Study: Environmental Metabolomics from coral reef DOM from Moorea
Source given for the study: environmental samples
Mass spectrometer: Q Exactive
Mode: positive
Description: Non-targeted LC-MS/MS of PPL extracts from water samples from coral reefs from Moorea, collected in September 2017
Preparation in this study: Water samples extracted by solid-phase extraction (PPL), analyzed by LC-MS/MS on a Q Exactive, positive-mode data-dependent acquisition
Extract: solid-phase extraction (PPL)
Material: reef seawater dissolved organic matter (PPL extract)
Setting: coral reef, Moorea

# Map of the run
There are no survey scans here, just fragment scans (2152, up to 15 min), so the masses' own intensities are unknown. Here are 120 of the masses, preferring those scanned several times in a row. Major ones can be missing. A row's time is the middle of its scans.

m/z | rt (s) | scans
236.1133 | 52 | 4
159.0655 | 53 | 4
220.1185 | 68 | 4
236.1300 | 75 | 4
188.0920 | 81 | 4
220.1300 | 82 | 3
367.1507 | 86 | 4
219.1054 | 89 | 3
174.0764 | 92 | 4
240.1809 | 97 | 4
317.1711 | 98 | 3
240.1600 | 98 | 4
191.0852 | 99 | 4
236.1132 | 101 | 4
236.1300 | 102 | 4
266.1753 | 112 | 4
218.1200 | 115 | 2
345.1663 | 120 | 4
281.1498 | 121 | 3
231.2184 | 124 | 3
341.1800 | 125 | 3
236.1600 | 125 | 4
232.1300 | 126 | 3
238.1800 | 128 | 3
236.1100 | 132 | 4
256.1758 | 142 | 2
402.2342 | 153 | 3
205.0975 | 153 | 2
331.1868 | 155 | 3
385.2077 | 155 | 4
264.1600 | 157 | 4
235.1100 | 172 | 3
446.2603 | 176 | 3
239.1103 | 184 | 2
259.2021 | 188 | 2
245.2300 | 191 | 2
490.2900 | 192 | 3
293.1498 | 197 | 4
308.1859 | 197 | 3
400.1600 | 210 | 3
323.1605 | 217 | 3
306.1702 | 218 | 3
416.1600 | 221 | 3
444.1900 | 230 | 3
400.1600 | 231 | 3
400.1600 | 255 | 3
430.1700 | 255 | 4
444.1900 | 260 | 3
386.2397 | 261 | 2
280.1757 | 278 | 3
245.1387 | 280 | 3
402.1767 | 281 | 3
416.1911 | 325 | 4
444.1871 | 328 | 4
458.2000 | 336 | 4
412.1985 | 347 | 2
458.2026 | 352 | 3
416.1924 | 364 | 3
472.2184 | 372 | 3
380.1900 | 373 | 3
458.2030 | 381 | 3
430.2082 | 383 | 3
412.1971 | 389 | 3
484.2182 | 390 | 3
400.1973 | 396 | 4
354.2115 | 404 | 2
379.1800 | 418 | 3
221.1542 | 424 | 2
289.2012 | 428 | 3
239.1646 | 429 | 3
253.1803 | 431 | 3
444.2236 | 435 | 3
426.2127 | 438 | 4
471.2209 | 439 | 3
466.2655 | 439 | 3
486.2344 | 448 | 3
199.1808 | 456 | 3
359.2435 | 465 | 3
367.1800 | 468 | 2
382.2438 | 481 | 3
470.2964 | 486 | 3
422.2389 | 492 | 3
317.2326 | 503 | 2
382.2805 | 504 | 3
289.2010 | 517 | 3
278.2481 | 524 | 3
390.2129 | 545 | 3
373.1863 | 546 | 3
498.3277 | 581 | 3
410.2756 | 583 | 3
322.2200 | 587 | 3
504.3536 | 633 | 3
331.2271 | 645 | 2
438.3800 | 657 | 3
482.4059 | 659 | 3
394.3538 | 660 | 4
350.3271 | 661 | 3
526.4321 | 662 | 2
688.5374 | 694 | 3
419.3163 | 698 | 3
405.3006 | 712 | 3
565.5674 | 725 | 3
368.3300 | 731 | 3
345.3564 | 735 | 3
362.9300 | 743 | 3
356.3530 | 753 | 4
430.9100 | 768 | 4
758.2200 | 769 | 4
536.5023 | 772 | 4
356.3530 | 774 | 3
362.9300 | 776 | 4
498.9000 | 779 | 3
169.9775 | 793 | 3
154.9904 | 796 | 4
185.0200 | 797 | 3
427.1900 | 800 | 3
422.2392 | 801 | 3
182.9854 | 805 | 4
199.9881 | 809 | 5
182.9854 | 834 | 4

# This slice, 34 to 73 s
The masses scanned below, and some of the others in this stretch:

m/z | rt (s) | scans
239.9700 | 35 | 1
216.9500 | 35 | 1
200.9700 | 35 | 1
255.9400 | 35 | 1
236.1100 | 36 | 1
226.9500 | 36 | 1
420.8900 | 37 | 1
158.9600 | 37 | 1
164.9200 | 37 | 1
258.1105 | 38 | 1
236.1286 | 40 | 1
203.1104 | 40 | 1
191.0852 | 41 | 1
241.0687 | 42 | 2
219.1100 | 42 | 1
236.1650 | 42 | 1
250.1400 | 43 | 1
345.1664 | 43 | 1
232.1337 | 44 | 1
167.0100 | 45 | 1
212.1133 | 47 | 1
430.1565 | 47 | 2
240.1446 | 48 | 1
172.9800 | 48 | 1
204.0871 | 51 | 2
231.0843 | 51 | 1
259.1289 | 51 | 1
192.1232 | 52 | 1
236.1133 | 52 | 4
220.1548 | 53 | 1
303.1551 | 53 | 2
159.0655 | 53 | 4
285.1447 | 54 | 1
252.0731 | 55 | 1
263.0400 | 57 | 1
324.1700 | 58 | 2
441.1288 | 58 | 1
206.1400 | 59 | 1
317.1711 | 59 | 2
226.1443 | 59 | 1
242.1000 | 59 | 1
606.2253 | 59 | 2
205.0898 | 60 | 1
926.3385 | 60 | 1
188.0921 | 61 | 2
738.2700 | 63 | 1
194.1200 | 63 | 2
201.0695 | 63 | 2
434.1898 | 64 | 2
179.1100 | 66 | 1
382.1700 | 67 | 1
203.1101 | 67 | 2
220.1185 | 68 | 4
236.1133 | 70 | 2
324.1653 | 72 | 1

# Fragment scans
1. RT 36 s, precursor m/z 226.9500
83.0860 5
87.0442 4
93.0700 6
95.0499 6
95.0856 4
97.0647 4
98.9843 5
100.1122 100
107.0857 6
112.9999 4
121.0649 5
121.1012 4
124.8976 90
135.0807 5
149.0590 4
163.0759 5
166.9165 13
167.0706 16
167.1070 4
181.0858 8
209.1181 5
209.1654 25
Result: Likely salt cluster ion. A better scan would help confirm this. (p = 0.78)

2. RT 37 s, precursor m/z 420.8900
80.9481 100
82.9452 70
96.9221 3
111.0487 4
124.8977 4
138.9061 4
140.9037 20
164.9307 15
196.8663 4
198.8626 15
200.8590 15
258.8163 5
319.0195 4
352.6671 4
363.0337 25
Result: Likely inorganic or metal-containing ion. (p = 0.80)

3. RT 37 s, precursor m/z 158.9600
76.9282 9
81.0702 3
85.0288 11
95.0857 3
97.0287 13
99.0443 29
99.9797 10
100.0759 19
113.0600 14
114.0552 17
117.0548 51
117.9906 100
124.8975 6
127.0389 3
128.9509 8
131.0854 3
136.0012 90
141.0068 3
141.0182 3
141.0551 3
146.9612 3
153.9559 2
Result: Likely inorganic or metal-containing ion. A better scan would help confirm this. (p = 0.74)

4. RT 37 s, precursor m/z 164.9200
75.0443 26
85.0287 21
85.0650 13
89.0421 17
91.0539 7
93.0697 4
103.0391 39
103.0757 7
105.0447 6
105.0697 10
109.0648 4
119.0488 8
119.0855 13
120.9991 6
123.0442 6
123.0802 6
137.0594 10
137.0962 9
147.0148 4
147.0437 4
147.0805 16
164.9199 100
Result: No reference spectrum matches. Formula: undetermined.

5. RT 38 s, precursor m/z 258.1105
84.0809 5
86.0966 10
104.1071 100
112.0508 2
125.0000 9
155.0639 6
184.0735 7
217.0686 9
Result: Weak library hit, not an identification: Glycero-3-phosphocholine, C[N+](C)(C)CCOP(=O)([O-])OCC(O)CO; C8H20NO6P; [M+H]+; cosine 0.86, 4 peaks. Candidate ion formulas, none certain: C8H21NO6P+ 0.44; C10H21KNO4+ 0.09. Low-mass fragments fit 104.1071 C5H14NO+, 86.0966 C5H12N+.

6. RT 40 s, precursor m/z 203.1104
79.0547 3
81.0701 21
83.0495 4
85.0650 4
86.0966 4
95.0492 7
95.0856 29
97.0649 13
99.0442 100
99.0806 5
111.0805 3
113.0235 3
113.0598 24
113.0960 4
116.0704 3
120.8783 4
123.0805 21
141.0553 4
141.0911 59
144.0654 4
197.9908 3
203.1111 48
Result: Tentative composition C10H19O2S+. (p = 0.82).
Peaks:
- 203.1111: C10H19O2S+ precursor
- 141.0911: C8H13O2+ (loss of C2H6S)
- 123.0805: C8H11O+
- 113.0598: C6H9O2+ (loss of C4H10S)
- 99.0806: C6H11O+ (loss of C4H8OS)
- 99.0442: C5H7O2+ (loss of C5H12S)
- 97.0649: C6H9O+ (loss of C4H10OS)
- 95.0856: C7H11+ (loss of C3H8O2S)
- 95.0492: C6H7O+
- 85.0650: C5H9O+ (loss of C5H10OS)
- 81.0701: C6H9+ (loss of C4H10O2S)

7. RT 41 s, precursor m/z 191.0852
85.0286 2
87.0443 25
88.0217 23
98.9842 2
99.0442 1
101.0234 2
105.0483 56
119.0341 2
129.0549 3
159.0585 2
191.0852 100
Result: C7H15N2O2S+; most likely C7H14N2O2S as [M+H]+. No structure assigned. (p = 0.83).
Peaks:
- 191.0852: C7H15N2O2S+ precursor
- 105.0483: C3H9N2S+ (loss of C4H6O2)
- 88.0217: C3H6NS+ (loss of C4H9NO2)
- 87.0443: C4H7O2+ (loss of C3H8N2S)

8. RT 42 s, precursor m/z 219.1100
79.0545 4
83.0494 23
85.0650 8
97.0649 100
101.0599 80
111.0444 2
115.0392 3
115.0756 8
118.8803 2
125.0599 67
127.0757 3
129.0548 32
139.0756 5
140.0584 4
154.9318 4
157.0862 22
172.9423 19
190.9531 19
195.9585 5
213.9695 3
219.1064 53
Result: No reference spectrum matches. Formula: undetermined. Low-mass fragments fit 157.0862 C8H13O3+, 125.0599 C7H9O2+, 115.0756 C6H11O2+, 101.0599 C5H9O2+, 97.0649 C6H9O+, 85.0650 C5H9O+, 83.0494 C5H7O+.

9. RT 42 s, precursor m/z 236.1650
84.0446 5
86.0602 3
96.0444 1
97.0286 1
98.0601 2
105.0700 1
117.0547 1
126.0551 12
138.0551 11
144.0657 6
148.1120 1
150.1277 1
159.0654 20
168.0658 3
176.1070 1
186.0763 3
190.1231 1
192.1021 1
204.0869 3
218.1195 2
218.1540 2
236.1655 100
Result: Tentative composition C14H22NO2+.

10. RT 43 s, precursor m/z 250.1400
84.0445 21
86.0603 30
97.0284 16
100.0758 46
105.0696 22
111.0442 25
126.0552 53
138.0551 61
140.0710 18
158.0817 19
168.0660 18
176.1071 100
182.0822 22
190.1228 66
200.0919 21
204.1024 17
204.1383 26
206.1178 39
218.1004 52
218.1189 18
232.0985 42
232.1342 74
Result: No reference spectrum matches. Formula: undetermined. Low-mass fragments fit 158.0817 C7H12NO3+, 140.0710 C7H10NO2+, 126.0552 C6H8NO2+, 111.0442 C6H7O2+, 100.0758 C5H10NO+, 97.0284 C5H5O2+, 86.0603 C4H8NO+, 84.0445 C4H6NO+.

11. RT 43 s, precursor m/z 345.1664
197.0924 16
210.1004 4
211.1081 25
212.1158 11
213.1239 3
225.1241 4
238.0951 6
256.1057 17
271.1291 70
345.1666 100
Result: C15H25N2O7+; most likely C15H24N2O7 as [M+H]+. No structure assigned. (p = 0.88). Likely class: Carboxylic acids and derivatives.
Peaks:
- 345.1666: C15H25N2O7+ precursor
- 271.1291: C12H19N2O5+ (loss of C3H6O2)
- 256.1057: C11H16N2O5+•
- 225.1241: C11H17N2O3+ (loss of C4H8O4)
- 212.1158: C10H16N2O3+•
- 211.1081: C10H15N2O3+ (loss of C5H10O4)
- 197.0924: C9H13N2O3+ (loss of C6H12O4)

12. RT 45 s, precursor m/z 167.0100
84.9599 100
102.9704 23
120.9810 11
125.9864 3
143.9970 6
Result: Likely calcium adduct ion: CaC3H8N2O2Na+. (p = 0.86)

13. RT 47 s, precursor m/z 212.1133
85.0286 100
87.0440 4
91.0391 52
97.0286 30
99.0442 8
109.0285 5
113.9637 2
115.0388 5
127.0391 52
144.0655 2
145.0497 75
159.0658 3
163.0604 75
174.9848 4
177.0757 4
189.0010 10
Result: Tentatively Methyl beta-galactoside, COC1OC(CO)C(O)C(O)C1O or a related isomer (C7H14O6, [M+NH4]+). (p = 0.51). Likely class: Organooxygen compounds.
Peaks:
- 163.0604: C6H11O5+
- 145.0497: C6H9O4+
- 127.0391: C6H7O3+
- 115.0388: C5H7O3+
- 109.0285: C6H5O2+
- 99.0442: C5H7O2+
- 97.0286: C5H5O2+
- 91.0391: C3H7O3+ (loss of C4H11NO3)
- 85.0286: C4H5O2+

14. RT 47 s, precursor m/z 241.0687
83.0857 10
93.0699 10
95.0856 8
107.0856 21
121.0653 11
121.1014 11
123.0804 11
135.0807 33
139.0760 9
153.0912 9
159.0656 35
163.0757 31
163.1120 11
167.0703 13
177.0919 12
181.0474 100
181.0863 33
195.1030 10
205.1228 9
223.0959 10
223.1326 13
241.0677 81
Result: Tentatively triacetin, CC(=O)OCC(COC(C)=O)OC(C)=O or a related isomer (C9H14O6, [M+Na]+). (p = 0.62).
Peaks:
- 241.0677: C9H14NaO6+ precursor
- 181.0474: C7H10NaO4+ (loss of C2H4O2)
- 167.0703: C9H11O3+
- 159.0656: C7H11O4+ (loss of C2H3NaO2)
- 139.0760: C8H11O2+ (loss of CH3NaO4)
- 123.0804: C8H11O+ (loss of CH3NaO5)
- 121.0653: C8H9O+
- 95.0856: C7H11+ (loss of C2H3NaO6)
- 93.0699: C7H9+ (loss of C2H5NaO6)
- 83.0857: C6H11+ (loss of C3H3NaO6)

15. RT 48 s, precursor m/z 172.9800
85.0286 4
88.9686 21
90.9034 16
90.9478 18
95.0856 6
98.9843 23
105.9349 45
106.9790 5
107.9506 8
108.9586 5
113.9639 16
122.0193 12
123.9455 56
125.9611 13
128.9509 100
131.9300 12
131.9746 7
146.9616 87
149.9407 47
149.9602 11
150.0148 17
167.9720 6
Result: Likely inorganic or metal-containing ion. (p = 0.80)

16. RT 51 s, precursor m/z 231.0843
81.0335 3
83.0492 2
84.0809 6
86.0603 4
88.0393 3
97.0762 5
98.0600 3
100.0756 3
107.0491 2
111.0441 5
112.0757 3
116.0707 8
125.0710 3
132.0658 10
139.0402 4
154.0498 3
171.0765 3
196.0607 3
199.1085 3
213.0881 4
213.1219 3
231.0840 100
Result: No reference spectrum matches. Candidate ion formulas, none certain: C6H11N6O4+ 0.09. Low-mass fragments fit 171.0765 C7H11N2O3+, 154.0498 C7H8NO3+, 125.0710 C6H9N2O+, 112.0757 C6H10NO+, 107.0491 C7H7O+, 100.0756 C5H10NO+, 98.0600 C5H8NO+, 97.0762 C5H9N2+, 88.0393 C3H6NO2+, 86.0603 C4H8NO+, 84.0809 C5H10N+, 81.0335 C5H5O+.

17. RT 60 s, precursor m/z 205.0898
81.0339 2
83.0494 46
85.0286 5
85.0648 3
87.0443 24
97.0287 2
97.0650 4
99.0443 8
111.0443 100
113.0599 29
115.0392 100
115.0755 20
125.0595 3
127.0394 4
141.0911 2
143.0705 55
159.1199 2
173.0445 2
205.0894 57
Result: Tentative composition C9H17O3S+. (p = 0.60).
Peaks:
- 205.0894: C9H17O3S+ precursor
- 143.0705: C7H11O3+ (loss of C2H6S)
- 115.0755: C6H11O2+ (loss of C3H6OS)
- 115.0392: C5H7O3+ (loss of C4H10S)
- 113.0599: C6H9O2+ (loss of C3H8OS)
- 111.0443: C6H7O2+
- 99.0443: C5H7O2+ (loss of C4H10OS)
- 97.0650: C6H9O+ (loss of C3H8O2S)
- 87.0443: C4H7O2+ (loss of C5H10OS)
- 85.0286: C4H5O2+ (loss of C5H12OS)
- 83.0494: C5H7O+ (loss of C4H10O2S)
Structure candidates for C9H17O3S [M]+, most likely first:
- 0.14 COC(=O)CCC(=O)CC[S+](C)C (in silico)
- 0.86 something else

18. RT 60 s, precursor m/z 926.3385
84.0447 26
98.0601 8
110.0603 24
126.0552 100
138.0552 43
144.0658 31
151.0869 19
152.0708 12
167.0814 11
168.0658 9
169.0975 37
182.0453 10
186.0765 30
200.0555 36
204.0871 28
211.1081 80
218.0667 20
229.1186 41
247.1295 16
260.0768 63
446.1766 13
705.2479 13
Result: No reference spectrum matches. Formula: undetermined. Low-mass fragments fit 169.0975 C8H13N2O2+, 168.0658 C8H10NO3+, 167.0814 C8H11N2O2+, 152.0708 C8H10NO2+, 151.0869 C8H11N2O+, 144.0658 C6H10NO3+, 138.0552 C7H8NO2+, 126.0552 C6H8NO2+, 110.0603 C6H8NO+, 98.0601 C5H8NO+, 84.0447 C4H6NO+.

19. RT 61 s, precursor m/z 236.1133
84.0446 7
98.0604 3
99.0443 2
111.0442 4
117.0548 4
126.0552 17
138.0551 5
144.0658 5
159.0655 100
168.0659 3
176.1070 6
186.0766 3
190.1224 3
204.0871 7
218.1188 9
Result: Likely triacetin, CC(=O)OCC(COC(C)=O)OC(C)=O (C9H14O6, [M+NH4]+). (p = 0.78).
Peaks:
- 204.0871: C8H14NO5+ (loss of CH4O)
- 159.0655: C7H11O4+ (loss of C2H7NO2)
- 117.0548: C5H9O3+ (loss of C4H9NO3)
- 111.0442: C6H7O2+
Structure candidates for C9H14O6 [M+NH4]+, most likely first:
- 0.78 triacetin, CC(=O)OCC(COC(C)=O)OC(C)=O
- 0.04 1,1-diacetyloxypropan-2-yl acetate, CC(=O)OC(C)C(OC(C)=O)OC(C)=O
- 0.18 something else

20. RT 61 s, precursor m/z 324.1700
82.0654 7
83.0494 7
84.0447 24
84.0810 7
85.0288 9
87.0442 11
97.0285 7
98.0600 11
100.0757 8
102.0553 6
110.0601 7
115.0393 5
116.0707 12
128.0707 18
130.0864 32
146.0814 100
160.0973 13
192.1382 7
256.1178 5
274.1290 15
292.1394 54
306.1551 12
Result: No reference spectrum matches. Formula: undetermined. Low-mass fragments fit 160.0973 C7H14NO3+, 146.0814 C6H12NO3+, 130.0864 C6H12NO2+, 128.0707 C6H10NO2+, 116.0707 C5H10NO2+, 110.0601 C6H8NO+, 102.0553 C4H8NO2+, 100.0757 C5H10NO+, 98.0600 C5H8NO+, 97.0285 C5H5O2+, 87.0442 C4H7O2+, 85.0288 C4H5O2+, 84.0810 C5H10N+, 84.0447 C4H6NO+, 83.0494 C5H7O+, 82.0654 C5H8N+.

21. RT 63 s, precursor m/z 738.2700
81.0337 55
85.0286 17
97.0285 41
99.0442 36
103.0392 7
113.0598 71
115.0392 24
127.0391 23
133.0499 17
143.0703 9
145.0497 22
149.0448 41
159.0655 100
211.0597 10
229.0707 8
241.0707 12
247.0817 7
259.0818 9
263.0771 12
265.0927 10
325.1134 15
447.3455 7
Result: C27H48NO22+; most likely C27H44O22 as [M+NH4]+. No structure assigned. (p = 0.81).
Peaks:
- 325.1134: C12H21O10+
- 265.0927: C10H17O8+
- 263.0771: C10H15O8+
- 259.0818: C11H15O7+
- 247.0817: C10H15O7+
- 241.0707: C11H13O6+
- 229.0707: C10H13O6+
- 211.0597: C10H11O5+
- 159.0655: C7H11O4+
- 149.0448: C5H9O5+
- 145.0497: C6H9O4+
- 143.0703: C7H11O3+
- 133.0499: C5H9O4+
- 127.0391: C6H7O3+
- 115.0392: C5H7O3+
- 113.0598: C6H9O2+
- 103.0392: C4H7O3+
- 99.0442: C5H7O2+
- 97.0285: C5H5O2+
- 85.0286: C4H5O2+
- 81.0337: C5H5O+

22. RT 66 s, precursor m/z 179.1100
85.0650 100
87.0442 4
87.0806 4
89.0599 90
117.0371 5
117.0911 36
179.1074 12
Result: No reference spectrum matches. Candidate ion formulas, none certain: C8H19O2S+ 0.74. The first would be C8H18O2S as [M+H]+. If C8H19O2S+: fragments: 117.0911 C6H13O2+, 117.0371 C5H9OS+, 85.0650 C5H9O+.

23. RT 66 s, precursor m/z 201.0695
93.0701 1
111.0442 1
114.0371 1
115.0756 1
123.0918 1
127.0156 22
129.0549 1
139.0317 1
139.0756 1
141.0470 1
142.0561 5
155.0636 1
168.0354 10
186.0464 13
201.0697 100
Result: C8H13N2O2S+; most likely C8H12N2O2S as [M+H]+. No structure assigned. (p = 0.84).
Peaks:
- 201.0697: C8H13N2O2S+ precursor
- 186.0464: C7H10N2O2S+•
- 168.0354: C7H8N2OS+•
- 139.0756: C8H11O2+ (loss of H2N2S)
- 123.0918: C7H11N2+ (loss of CH2O2S)
- 111.0442: C6H7O2+ (loss of C2H6N2S)

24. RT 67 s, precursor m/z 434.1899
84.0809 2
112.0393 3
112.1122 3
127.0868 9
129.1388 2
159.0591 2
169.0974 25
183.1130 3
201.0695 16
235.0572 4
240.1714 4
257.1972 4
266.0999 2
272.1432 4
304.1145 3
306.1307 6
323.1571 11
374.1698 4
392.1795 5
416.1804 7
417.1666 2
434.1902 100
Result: C17H32N5O4S2+; most likely C17H31N5O4S2 as [M+H]+. No structure assigned. (p = 0.86). Likely class: Carboxylic acids and derivatives.
Peaks:
- 434.1902: C17H32N5O4S2+ precursor
- 416.1804: C17H30N5O3S2+ (loss of H2O)
- 392.1795: C15H30N5O3S2+ (loss of C2H2O)
- 323.1571: C12H27N4O2S2+ (loss of C5H5NO2)
- 306.1307: C12H24N3O2S2+ (loss of C5H8N2O2)
- 304.1145: C12H22N3O2S2+ (loss of C5H10N2O2)
- 272.1432: C12H22N3O2S+ (loss of C5H10N2O2S)
- 266.0999: C9H20N3O2S2+ (loss of C8H12N2O2)
- 257.1972: C12H25N4O2+ (loss of C5H7NO2S2)
- 240.1714: C12H22N3O2+ (loss of C5H10N2O2S2)
- 183.1130: C9H15N2O2+
- 169.0974: C8H13N2O2+
- 159.0591: C6H11N2OS+
- 129.1388: C7H17N2+
- 127.0868: C6H11N2O+
- 112.1122: C7H14N+
- 112.0393: C5H6NO2+
- 84.0809: C5H10N+

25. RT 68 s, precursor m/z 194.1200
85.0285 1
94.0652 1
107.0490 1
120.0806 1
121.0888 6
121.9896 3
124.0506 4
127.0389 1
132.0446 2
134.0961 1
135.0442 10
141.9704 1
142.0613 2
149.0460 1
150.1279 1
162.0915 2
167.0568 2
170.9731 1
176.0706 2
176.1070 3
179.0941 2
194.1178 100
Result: C11H16NO2+; most likely C11H15NO2 as [M+H]+. No structure assigned. (p = 0.86).
Peaks:
- 194.1178: C11H16NO2+ precursor
- 179.0941: C10H13NO2+•
- 176.1070: C11H14NO+ (loss of H2O)
- 162.0915: C10H12NO+ (loss of CH4O)
- 150.1279: C10H16N+ (loss of CO2)
- 135.0442: C8H7O2+ (loss of C3H9N)
- 134.0961: C9H12N+ (loss of C2H4O2)
- 132.0446: C8H6NO+
- 121.0888: C8H11N+•
- 120.0806: C8H10N+ (loss of C3H6O2)
- 107.0490: C7H7O+ (loss of C4H9NO)
- 94.0652: C6H8N+ (loss of C5H8O2)
- 85.0285: C4H5O2+ (loss of C7H11N)

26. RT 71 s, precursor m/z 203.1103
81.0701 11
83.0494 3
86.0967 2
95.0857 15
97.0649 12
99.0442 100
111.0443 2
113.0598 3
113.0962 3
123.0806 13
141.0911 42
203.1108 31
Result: Tentative composition C10H19O2S+. (p = 0.82).
Peaks:
- 203.1108: C10H19O2S+ precursor
- 141.0911: C8H13O2+ (loss of C2H6S)
- 123.0806: C8H11O+
- 99.0442: C5H7O2+ (loss of C5H12S)
- 97.0649: C6H9O+ (loss of C4H10OS)
- 95.0857: C7H11+ (loss of C3H8O2S)
- 81.0701: C6H9+ (loss of C4H10O2S)

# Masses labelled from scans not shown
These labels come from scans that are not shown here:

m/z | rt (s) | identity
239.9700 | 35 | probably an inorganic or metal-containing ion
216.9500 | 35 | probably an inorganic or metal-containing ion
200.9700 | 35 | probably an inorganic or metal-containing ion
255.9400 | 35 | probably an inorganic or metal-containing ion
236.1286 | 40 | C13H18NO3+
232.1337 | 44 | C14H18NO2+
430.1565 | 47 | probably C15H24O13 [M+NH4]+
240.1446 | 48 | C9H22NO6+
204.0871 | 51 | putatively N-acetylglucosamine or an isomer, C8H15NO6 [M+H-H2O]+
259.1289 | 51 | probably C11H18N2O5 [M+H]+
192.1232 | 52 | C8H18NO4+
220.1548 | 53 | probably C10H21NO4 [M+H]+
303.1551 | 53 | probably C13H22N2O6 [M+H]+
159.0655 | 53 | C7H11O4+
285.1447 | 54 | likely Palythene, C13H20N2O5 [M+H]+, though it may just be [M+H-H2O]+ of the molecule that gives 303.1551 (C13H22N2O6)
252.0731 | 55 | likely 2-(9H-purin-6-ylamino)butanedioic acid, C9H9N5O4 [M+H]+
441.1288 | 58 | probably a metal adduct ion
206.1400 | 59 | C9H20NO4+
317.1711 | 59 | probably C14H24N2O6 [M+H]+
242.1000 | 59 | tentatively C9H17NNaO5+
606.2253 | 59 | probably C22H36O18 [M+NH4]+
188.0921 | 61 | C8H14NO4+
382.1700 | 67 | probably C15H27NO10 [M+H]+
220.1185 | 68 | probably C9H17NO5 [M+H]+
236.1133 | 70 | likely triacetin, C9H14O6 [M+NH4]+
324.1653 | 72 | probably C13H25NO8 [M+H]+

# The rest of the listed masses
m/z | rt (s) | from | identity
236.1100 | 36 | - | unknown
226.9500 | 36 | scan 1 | probably a salt cluster ion
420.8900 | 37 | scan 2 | probably an inorganic or metal-containing ion
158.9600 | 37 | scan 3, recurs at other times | probably an inorganic or metal-containing ion (perhaps background, or a peak's tail)
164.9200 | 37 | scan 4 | unknown
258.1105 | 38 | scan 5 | unknown
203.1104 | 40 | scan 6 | tentatively C10H19O2S+
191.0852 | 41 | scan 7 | probably C7H14N2O2S [M+H]+
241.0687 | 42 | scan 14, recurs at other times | tentatively triacetin or an isomer, C9H14O6 [M+Na]+ (perhaps background, or a peak's tail)
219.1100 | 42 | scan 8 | unknown
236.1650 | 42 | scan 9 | tentatively C14H22NO2+
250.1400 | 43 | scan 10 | unknown
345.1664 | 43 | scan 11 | probably C15H24N2O7 [M+H]+
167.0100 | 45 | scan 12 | probably a calcium adduct ion
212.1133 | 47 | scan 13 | tentatively Methyl beta-galactoside or an isomer, C7H14O6 [M+NH4]+
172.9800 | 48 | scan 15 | probably an inorganic or metal-containing ion
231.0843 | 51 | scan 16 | unknown
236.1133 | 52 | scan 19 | likely triacetin, C9H14O6 [M+NH4]+
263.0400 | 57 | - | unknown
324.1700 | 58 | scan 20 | unknown
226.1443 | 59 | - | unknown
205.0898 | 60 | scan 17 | tentatively C9H17O3S+
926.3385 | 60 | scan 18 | unknown
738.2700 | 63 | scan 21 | probably C27H44O22 [M+NH4]+
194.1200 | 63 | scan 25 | probably C11H15NO2 [M+H]+
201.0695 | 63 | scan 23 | probably C8H12N2O2S [M+H]+
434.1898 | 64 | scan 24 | probably C17H31N5O4S2 [M+H]+
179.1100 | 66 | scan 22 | unknown
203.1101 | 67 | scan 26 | tentatively C10H19O2S+